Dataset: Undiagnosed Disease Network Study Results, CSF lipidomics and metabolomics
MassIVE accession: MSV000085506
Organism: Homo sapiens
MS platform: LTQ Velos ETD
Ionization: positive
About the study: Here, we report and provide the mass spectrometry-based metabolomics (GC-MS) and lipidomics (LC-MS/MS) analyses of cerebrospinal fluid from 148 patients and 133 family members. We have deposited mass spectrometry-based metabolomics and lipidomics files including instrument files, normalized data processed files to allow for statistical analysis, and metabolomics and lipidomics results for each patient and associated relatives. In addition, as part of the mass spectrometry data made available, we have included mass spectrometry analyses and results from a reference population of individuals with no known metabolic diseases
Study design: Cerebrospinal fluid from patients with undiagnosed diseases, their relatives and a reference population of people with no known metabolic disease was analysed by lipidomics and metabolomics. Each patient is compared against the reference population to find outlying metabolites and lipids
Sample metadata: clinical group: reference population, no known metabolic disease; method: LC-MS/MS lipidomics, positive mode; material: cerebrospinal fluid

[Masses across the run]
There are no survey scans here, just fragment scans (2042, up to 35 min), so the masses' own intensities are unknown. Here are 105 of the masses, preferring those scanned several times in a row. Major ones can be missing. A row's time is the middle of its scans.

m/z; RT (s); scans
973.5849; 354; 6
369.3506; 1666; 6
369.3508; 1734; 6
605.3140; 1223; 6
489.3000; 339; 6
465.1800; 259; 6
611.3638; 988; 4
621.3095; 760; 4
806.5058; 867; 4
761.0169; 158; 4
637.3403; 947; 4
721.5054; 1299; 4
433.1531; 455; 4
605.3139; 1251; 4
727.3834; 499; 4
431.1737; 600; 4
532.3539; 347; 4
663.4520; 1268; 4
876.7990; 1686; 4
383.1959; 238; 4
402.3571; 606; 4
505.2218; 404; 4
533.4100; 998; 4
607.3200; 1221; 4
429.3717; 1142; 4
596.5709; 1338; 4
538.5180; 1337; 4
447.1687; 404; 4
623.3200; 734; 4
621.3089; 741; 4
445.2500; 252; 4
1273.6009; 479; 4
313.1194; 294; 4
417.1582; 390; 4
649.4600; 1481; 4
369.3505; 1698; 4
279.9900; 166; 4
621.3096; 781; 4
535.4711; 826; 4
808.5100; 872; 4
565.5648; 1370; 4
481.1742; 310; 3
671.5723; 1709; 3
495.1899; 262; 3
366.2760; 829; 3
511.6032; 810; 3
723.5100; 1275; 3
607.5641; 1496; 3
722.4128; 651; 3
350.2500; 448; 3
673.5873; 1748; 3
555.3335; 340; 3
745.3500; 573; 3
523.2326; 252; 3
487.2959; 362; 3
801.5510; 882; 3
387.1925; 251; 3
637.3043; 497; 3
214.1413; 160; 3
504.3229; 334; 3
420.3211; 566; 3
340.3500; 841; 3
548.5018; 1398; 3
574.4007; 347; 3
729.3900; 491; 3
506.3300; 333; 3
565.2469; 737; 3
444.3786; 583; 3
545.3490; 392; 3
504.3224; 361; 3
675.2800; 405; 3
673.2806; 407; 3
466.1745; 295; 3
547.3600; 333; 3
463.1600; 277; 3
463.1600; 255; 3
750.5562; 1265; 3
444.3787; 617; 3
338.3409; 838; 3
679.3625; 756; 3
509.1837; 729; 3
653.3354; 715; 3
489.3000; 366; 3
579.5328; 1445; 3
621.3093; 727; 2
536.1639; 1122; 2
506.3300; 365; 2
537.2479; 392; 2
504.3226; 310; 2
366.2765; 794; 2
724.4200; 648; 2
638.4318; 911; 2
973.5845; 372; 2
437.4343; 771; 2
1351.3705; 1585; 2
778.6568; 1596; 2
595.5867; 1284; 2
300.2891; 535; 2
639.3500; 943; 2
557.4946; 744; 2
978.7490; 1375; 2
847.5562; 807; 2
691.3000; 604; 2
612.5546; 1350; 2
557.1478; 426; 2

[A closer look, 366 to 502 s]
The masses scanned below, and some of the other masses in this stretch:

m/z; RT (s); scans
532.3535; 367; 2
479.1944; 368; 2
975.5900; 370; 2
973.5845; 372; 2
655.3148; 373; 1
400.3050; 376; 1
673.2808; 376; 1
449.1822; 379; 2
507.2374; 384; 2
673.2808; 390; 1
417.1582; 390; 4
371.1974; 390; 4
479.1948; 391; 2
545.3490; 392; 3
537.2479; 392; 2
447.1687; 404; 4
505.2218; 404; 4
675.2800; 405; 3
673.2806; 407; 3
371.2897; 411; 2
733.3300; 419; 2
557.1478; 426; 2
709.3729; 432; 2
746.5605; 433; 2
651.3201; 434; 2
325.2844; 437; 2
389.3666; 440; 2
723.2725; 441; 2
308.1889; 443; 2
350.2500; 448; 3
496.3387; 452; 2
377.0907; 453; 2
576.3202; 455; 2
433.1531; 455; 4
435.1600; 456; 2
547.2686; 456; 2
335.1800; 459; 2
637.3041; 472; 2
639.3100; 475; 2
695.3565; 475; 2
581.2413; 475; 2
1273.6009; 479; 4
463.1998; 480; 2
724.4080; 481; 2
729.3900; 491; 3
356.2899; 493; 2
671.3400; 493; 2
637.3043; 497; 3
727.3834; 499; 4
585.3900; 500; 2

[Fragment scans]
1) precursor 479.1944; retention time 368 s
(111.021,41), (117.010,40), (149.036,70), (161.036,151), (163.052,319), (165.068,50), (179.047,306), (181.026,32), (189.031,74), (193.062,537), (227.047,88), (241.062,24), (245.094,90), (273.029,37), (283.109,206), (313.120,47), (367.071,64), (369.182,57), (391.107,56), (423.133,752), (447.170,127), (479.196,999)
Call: Best ion formula, uncertain: C21H37O8P2+. Confidence 0.58.

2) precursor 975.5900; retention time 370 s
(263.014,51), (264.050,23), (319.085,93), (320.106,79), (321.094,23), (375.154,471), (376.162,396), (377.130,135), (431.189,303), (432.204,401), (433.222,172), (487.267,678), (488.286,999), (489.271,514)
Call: Best ion formula, uncertain: C58H87O8P2+. The selected precursor is its M+2 isotope peak.

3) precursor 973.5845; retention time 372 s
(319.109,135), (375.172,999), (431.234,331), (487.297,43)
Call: Best ion formula, uncertain: C58H87O8P2+. Confidence 0.83.

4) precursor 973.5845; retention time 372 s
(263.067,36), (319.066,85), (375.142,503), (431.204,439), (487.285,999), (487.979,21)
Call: Best ion formula, uncertain: C58H87O8P2+. A better scan would help confirm this. Confidence 0.82.

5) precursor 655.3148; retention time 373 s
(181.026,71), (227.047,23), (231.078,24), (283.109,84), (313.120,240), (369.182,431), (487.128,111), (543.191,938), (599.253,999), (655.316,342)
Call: Tentative formulas, best first: C40H44N2NaO5+ 0.18. Precursor loses C4H8 to 599.253.

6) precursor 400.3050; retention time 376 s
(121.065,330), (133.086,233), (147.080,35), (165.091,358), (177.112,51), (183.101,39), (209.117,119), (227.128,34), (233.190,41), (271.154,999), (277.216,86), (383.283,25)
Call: [M+NH4]+ of C22H38O5; best candidate, uncertain: Triton X-45(n=4), CC(C)(C)CC(C)(C)c1ccc(OCCOCCOCCOCCO)cc1. Confidence 0.62.
Candidates for C22H38O5 [M+NH4]+, with the chance of each: Triton X-45(n=4), CC(C)(C)CC(C)(C)c1ccc(OCCOCCOCCOCCO)cc1, p=0.62 | CCCCCC(C)(C)c1ccc(OCCOCCOCCOCCO)cc1, p=0.04 | none of these, p=0.34

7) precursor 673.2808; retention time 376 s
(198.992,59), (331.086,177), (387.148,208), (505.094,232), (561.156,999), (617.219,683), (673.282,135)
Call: Tentative formulas, best first: C33H46NaO13+ 0.51. Top candidate: [M+Na]+ of C33H46O13. Precursor loses C4H8 to 617.219.

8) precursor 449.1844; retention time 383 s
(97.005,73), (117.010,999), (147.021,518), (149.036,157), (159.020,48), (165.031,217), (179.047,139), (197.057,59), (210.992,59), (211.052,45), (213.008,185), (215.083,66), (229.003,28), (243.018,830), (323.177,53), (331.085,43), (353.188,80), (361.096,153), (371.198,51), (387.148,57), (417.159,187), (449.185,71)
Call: Best ion formula, uncertain: C20H35O7P2+. Confidence 0.58.

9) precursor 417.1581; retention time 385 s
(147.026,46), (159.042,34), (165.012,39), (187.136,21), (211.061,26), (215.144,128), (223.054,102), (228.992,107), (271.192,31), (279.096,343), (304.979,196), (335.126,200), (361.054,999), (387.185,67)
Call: Best ion formula, uncertain: C19H31O6P2+. A better scan would help confirm this. Much of the strong signal is not assigned to this ion.

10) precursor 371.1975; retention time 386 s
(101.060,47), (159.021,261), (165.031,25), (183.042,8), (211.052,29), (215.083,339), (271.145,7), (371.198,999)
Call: Reads as metal adduct ion. Confidence 0.51.

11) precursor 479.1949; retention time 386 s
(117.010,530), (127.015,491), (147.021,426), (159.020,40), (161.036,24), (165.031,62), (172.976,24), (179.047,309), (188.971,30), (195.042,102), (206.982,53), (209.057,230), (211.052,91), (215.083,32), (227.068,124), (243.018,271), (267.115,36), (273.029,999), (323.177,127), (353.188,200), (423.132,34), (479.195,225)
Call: Ion C21H37O8P2+, likely [M+H]+ of C21H36O8P2; structure open. Confidence 0.81.
Candidates for C21H36O8P2 [M+H]+, with the chance of each: COP(=O)(OC)OCC1(CO)COP(Oc2ccc(C(C)(C)C)cc2C(C)(C)C)OC1 (in silico), p=0.13 | none of these, p=0.87

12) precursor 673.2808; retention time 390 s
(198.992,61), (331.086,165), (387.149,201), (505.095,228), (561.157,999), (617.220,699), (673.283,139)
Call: Tentative formulas, best first: C33H46NaO13+ 0.51. Top candidate: [M+Na]+ of C33H46O13. Precursor loses C4H8 to 617.220.

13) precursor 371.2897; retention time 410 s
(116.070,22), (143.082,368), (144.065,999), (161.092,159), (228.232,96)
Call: Ion C20H39N2O4+, likely [M+H]+ of C20H38N2O4; structure open. Confidence 1.00. Class: Carboxylic acids and derivatives.
Candidates for C20H38N2O4 [M+H]+, with the chance of each: CCCCCCCCCCCCCC(=O)NC(CCC(N)=O)C(=O)OC (in silico), p=0.23 | none of these, p=0.77

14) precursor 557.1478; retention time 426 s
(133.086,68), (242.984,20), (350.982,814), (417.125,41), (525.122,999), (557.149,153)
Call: Tentative formulas, best first: C19H34KO16+ 0.21. Precursor loses CH4O to 525.122. Fragments with one fitting formula: 133.086 C6H13O3+.

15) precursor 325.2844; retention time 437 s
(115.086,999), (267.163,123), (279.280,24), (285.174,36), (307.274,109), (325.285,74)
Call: Ion C19H37N2O2+, likely [M+H]+ of C19H36N2O2; structure open. Confidence 0.71. Class: Carboxylic acids and derivatives.
Candidates, with the chance of each: CCCCCCCCCCCCCC(=O)NC1CCCNC1=O as [M+H]+ (in silico), p=0.15 | Ornithine-C14:0, CCCCCCCCCCCCCC(=O)NC(CCCN)C(=O)O as [M+H-H2O]+, p=0.07 | none of these, p=0.78

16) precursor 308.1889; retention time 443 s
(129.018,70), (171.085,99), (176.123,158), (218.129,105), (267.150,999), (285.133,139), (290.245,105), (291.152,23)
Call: Tentative formulas, best first: C14H30NO4S+ 0.22.

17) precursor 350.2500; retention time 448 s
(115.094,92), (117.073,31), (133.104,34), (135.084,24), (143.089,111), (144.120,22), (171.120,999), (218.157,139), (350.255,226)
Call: Tentative formulas, best first: C21H36NOS+ 0.90. Top candidate: [M+H]+ of C21H35NOS.

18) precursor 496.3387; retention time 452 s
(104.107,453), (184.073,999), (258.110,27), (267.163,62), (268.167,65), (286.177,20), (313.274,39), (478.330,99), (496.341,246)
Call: lysophosphatidylcholine; LPC 16:0; C24H50NO7P; [M+H]+. The spectrum gives chain length, not branching or attachment site.

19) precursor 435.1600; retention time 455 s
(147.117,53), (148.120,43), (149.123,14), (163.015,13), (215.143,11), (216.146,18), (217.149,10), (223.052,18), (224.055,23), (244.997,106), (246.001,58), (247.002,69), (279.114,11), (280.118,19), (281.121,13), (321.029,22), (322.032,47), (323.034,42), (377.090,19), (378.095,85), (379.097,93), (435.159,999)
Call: Precursor loses C4H8 to 379.097. Fragments with one fitting formula: 147.117 C11H15+.

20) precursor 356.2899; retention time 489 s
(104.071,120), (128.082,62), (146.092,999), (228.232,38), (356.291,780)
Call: Ion C19H38N3O3+, likely [M+H]+ of C19H37N3O3; structure open. Confidence 0.98.
Candidates for C19H37N3O3 [M+H]+, with the chance of each: CCCCCCCCCCCCCC(=O)NC(=N)N(C)CC(=O)OC (in silico), p=0.15 | none of these, p=0.85

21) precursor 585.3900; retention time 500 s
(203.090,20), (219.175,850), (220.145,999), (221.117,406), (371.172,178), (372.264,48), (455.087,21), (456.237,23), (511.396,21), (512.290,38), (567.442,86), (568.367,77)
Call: Tentative formulas, best first: C34H53N2O6+ 0.23.

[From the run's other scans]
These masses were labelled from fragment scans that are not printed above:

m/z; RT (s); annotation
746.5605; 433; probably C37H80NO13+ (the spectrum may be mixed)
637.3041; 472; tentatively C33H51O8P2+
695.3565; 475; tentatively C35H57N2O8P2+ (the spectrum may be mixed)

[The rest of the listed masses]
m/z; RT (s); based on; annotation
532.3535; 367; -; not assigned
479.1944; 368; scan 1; tentatively C21H37O8P2+
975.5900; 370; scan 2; perhaps an isotope peak of C58H87O8P2+
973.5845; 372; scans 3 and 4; tentatively C58H87O8P2+
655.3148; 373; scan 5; not assigned
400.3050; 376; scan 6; tentatively Triton X-45(n=4), C22H38O5 [M+NH4]+, usually a lab contaminant
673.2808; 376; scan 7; not assigned
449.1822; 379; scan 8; tentatively C20H35O7P2+
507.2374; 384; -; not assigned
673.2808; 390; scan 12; not assigned
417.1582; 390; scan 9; tentatively C19H31O6P2+ (the spectrum may be mixed)
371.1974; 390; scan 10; probably a metal adduct ion
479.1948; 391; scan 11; probably C21H36O8P2 [M+H]+
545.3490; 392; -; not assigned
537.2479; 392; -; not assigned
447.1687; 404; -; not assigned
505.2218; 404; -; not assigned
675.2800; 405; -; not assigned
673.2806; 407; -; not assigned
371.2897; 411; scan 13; probably C20H38N2O4 [M+H]+
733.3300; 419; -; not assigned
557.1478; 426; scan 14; not assigned
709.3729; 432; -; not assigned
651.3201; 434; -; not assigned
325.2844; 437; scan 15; probably C19H36N2O2 [M+H]+
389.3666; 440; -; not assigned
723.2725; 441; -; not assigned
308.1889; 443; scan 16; not assigned
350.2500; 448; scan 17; not assigned
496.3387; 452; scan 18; LPC 16:0, C24H50NO7P [M+H]+
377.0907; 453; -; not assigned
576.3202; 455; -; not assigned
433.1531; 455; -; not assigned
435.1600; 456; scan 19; not assigned
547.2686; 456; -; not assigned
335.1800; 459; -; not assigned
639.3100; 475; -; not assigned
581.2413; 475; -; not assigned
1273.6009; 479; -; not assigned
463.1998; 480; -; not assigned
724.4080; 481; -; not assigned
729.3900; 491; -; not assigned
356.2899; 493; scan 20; probably C19H37N3O3 [M+H]+
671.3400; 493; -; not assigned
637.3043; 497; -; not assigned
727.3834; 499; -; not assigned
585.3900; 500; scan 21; not assigned